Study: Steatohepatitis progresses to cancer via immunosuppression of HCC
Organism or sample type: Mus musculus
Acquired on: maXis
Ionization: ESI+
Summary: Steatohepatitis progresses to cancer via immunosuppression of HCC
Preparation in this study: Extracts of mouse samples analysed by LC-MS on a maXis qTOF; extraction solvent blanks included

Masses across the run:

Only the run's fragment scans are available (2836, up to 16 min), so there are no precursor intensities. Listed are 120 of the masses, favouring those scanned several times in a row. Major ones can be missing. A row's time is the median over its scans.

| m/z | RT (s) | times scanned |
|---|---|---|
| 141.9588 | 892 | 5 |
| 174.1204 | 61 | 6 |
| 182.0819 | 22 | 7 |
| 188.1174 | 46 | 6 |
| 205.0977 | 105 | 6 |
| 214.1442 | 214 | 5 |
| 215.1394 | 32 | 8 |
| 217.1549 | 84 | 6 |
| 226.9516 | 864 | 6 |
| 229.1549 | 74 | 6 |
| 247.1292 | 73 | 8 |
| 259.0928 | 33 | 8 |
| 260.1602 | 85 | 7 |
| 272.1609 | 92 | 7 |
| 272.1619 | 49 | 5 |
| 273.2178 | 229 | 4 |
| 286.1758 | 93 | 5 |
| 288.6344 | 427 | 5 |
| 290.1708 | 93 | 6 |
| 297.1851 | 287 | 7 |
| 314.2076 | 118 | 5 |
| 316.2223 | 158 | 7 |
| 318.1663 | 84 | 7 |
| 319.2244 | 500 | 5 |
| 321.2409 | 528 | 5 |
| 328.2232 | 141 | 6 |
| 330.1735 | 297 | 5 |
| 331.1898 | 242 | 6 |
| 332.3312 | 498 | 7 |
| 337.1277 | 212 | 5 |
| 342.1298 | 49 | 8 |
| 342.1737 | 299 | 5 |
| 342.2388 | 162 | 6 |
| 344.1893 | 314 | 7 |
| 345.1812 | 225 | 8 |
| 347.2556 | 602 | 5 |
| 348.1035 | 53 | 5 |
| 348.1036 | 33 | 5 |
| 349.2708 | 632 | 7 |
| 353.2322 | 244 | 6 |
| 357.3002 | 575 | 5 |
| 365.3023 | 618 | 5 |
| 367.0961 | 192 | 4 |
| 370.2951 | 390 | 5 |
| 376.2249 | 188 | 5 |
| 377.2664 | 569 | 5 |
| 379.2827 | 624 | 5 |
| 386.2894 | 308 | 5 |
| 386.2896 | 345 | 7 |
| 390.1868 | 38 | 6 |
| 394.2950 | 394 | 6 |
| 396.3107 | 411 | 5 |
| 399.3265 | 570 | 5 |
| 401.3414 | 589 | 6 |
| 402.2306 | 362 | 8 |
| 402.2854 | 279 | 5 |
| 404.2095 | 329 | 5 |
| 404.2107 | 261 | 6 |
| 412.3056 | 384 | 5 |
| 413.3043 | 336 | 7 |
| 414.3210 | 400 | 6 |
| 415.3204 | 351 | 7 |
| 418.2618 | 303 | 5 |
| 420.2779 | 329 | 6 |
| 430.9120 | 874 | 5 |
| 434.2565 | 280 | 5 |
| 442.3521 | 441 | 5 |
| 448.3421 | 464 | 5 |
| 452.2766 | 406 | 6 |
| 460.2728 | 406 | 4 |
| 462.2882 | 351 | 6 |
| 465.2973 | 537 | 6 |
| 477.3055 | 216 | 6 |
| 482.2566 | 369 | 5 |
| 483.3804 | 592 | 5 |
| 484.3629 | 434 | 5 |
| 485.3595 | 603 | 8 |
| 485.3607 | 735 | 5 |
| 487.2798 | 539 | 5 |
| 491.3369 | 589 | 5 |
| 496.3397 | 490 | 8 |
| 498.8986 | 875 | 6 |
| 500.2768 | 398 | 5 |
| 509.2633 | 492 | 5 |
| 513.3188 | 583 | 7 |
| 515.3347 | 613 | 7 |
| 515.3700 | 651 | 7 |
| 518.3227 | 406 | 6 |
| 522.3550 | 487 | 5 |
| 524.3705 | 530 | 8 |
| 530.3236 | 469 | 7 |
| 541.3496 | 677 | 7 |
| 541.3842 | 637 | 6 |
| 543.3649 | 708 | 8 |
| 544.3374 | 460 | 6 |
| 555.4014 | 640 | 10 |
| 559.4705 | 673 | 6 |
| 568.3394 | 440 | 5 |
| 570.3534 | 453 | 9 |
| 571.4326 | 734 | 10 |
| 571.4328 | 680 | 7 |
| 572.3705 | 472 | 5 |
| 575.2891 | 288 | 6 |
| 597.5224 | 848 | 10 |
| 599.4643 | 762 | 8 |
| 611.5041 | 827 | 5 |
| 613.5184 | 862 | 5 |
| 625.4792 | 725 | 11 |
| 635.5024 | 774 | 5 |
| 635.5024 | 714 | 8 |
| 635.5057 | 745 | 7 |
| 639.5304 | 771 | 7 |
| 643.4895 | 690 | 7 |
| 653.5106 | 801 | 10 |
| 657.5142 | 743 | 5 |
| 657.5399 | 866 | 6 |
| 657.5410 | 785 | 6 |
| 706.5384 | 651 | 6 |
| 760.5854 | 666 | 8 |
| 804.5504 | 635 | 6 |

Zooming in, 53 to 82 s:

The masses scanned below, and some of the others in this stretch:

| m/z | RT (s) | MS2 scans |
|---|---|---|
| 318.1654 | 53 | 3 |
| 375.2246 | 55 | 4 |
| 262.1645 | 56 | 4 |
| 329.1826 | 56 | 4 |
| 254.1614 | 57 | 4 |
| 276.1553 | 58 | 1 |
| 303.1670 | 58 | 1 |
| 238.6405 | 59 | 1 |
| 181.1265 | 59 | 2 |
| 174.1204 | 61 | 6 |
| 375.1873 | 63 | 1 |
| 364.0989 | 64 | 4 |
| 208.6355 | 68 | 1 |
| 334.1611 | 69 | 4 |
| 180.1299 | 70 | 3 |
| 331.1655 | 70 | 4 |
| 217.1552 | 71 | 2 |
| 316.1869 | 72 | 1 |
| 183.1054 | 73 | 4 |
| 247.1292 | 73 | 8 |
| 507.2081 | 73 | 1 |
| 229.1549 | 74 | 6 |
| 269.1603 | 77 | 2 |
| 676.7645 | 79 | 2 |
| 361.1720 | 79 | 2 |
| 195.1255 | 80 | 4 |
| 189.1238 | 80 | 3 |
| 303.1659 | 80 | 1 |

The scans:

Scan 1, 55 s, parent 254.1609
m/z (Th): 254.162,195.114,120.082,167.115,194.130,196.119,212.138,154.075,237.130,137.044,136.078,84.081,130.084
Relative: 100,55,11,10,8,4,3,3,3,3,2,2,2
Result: The ion is C11H20N5O2+. This scan alone may not settle the call.

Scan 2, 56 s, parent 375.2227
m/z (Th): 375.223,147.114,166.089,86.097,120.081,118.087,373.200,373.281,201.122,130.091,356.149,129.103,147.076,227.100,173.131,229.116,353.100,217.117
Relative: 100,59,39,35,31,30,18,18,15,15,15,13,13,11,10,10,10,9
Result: Small ions: 147.076 C5H11N2O3+, 129.103 C6H13N2O+, 120.081 C8H10N+, 118.087 C5H12NO2+, 86.097 C5H12N+. Often a marker: 120.081 (phenylalanine immonium), 86.097 (leucine or isoleucine immonium); isomers are possible. No formula scored well. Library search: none.

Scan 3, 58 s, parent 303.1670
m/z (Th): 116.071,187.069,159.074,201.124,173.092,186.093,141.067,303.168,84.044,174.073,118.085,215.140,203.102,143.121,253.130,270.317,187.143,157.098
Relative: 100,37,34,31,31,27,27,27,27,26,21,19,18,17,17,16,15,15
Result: Best ion formula, uncertain: C12H23N4O5+. The call may need more than this one scan.
Peak formulas, by exact mass:
m/z 84.044 C4H6NO+
m/z 116.071 C5H10NO2+
m/z 157.098 C7H13N2O2+
m/z 173.092 C7H13N2O3+
m/z 187.143 C9H19N2O2+
m/z 201.124 C9H17N2O3+
m/z 203.102 C8H15N2O4+
m/z 215.140 C10H19N2O3+ (C2H4N2O2 lost)
m/z 253.130 C11H17N4O3+
m/z 303.168 C12H23N4O5+ (precursor)

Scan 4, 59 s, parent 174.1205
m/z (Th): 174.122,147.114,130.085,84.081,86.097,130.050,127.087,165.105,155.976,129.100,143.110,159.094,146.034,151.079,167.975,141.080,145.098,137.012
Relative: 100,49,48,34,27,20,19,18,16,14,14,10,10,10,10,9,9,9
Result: Precursor loses CH3NO to 129.100. No formula scored well. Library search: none.

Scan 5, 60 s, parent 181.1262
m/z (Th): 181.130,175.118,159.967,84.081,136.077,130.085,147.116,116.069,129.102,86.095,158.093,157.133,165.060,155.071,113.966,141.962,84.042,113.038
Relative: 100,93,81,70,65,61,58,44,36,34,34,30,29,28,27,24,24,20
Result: No formula scored well. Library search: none.

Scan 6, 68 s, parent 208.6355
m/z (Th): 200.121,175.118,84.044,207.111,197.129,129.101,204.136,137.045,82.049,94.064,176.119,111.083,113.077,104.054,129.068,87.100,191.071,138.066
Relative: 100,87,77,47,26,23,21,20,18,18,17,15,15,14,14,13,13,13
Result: No formula scored well. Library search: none.

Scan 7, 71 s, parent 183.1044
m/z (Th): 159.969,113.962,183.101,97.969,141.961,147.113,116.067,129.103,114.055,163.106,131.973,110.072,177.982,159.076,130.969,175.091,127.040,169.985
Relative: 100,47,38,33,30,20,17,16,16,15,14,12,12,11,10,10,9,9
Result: No formula scored well. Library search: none.

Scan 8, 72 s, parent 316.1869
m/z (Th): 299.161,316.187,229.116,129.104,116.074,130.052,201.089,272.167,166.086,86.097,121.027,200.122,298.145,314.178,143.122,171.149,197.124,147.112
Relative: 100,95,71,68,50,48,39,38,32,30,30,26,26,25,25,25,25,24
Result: Best ion formula, uncertain: C14H26N3O5+.

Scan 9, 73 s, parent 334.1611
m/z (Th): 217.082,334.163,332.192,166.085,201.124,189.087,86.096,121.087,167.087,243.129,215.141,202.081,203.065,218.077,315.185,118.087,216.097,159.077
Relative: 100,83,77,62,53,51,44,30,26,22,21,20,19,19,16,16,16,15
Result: The ion is C13H24N3O7+. This scan alone may not settle the call.

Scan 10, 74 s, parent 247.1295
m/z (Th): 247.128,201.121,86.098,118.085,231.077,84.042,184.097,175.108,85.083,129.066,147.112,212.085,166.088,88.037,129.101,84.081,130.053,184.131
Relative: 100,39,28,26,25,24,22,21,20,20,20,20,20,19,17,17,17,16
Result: The ion is C10H19N2O5+. This scan alone may not settle the call.

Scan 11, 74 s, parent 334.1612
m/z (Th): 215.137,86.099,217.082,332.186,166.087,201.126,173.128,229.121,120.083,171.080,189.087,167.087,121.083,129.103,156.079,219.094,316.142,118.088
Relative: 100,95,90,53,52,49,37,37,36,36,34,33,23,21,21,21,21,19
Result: The ion is C13H24N3O7+. This scan alone may not settle the call.

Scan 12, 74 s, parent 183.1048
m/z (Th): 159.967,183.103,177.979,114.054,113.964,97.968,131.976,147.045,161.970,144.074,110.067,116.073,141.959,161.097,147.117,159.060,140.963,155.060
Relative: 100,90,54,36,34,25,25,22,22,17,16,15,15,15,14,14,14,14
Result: No formula scored well. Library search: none.

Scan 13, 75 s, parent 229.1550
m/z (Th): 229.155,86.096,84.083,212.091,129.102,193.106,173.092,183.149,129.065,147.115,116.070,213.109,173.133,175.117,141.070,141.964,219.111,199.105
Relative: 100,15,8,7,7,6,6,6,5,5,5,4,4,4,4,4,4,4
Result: Best ion formula, uncertain: C11H21N2O3+.

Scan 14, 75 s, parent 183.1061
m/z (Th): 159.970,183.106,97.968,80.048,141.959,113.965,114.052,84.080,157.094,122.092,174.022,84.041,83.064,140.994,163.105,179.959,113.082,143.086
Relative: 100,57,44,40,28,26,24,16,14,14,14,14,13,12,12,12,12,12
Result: Small ions: 143.086 C11H11+. No formula scored well. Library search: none.

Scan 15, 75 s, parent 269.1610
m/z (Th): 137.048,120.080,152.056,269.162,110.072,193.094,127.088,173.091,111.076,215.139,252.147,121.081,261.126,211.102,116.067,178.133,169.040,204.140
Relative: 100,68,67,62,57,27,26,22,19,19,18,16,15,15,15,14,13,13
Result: Small ions: 120.080 C8H10N+. Often a marker: 120.080 (phenylalanine immonium); isomers are possible. No formula scored well. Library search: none.

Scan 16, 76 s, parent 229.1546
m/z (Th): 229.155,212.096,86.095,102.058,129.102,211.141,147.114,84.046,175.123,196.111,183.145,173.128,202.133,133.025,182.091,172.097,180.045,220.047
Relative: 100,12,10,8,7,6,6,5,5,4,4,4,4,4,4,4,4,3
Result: Best ion formula, uncertain: C11H21N2O3+.

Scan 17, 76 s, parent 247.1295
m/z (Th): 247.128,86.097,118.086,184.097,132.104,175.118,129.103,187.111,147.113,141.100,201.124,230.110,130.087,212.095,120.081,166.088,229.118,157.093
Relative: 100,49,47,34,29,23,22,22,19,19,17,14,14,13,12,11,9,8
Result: Ion C10H19N2O5+, likely [M+H]+ of C10H18N2O5; structure open. Class: Carboxylic acids and derivatives.
Peak formulas, by exact mass:
m/z 86.097 C5H12N+
m/z 118.086 C5H12NO2+
m/z 120.081 C8H10N+
m/z 129.103 C6H13N2O+
m/z 130.087 C6H12NO2+
m/z 147.113 C6H15N2O2+
m/z 184.097 C9H14NO3+ (CH5NO2 lost)
m/z 201.124 C9H17N2O3+ (CH2O2 lost)
m/z 229.118 C10H17N2O4+ (H2O lost)
m/z 247.128 C10H19N2O5+ (precursor)
Possible structures for C10H18N2O5 [M+H]+ (probability):
aspartylleucine, CC(C)CC(NC(=O)C(N)CC(=O)O)C(=O)O, p=14%
Asp-Ile, CCC(C)C(NC(=O)C(N)CC(=O)O)C(=O)O, p=4%
something else, p=82%

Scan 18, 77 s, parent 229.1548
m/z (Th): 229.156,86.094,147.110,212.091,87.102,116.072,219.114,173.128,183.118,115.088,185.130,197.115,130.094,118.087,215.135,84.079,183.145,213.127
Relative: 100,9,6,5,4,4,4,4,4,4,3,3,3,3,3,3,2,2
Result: Best ion formula, uncertain: C11H21N2O3+. The call may need more than this one scan.

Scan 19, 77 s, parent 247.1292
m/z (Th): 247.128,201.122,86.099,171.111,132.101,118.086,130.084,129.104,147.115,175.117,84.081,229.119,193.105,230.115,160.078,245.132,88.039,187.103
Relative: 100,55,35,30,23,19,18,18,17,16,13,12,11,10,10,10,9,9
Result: The ion is C10H19N2O5+.

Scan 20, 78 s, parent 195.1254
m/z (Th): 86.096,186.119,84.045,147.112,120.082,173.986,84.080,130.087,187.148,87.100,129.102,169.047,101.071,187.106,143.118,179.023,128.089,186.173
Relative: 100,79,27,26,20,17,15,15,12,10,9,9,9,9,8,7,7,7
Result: Small ions: 130.087 C6H12NO2+, 101.071 C4H9N2O+, 86.096 C5H12N+, 84.045 C4H6NO+. Often a marker: 86.096 (leucine or isoleucine immonium), 84.045 (glutamate or glutamine fragment); isomers are possible. No formula scored well. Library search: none.

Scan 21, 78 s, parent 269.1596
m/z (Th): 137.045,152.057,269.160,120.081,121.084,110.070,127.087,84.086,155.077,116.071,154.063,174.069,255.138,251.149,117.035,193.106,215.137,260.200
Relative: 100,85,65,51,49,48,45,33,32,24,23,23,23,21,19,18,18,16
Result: Precursor loses H2O to 251.149. Small ions: 127.087 C6H11N2O+, 120.081 C8H10N+, 116.071 C5H10NO2+. Often a marker: 120.081 (phenylalanine immonium); isomers are possible. No formula scored well. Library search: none.

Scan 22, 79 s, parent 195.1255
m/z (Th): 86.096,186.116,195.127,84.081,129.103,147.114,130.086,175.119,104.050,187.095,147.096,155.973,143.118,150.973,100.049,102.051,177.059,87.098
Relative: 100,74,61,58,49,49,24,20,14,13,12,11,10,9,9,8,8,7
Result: Precursor loses HF to 175.119. Small ions: 104.050 C7H6N+, 86.096 C5H12N+, 84.081 C5H10N+. Often a marker: 86.096 (leucine or isoleucine immonium), 84.081 (lysine or pipecolate immonium); isomers are possible. No formula scored well. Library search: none.

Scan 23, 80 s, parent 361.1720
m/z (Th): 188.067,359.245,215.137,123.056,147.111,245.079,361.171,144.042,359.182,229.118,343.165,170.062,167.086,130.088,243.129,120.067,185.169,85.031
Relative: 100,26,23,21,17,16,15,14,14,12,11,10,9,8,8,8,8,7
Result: No formula scored well. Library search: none.

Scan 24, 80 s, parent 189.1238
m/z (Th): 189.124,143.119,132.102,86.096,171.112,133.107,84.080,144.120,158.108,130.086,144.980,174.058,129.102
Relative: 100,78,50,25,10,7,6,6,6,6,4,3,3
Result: The ion is C8H17N2O3+. This scan alone may not settle the call.

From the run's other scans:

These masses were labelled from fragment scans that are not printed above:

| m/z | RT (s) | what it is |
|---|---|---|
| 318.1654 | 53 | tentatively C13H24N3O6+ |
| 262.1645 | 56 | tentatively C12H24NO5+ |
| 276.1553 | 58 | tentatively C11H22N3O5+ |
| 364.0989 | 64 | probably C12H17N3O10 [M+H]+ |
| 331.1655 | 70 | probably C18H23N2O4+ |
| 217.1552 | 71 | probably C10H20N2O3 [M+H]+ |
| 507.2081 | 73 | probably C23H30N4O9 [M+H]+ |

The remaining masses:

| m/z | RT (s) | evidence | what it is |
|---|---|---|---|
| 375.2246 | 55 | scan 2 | unassigned |
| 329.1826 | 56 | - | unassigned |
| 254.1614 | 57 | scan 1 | probably C11H20N5O2+ |
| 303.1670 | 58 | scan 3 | tentatively C12H23N4O5+ |
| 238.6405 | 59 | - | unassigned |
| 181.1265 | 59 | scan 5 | unassigned |
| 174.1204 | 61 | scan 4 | unassigned |
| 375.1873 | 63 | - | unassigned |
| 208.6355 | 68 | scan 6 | unassigned |
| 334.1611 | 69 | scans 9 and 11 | probably C13H24N3O7+ |
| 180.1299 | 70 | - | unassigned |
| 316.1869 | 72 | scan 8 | tentatively C14H26N3O5+ |
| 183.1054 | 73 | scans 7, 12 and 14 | unassigned |
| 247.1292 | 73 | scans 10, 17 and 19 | probably C10H18N2O5 [M+H]+ |
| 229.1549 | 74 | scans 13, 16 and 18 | tentatively C11H21N2O3+ |
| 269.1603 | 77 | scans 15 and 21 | unassigned |
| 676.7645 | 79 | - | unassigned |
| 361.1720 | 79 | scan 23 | unassigned |
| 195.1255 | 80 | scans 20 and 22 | unassigned |
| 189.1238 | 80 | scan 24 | probably C8H17N2O3+ |
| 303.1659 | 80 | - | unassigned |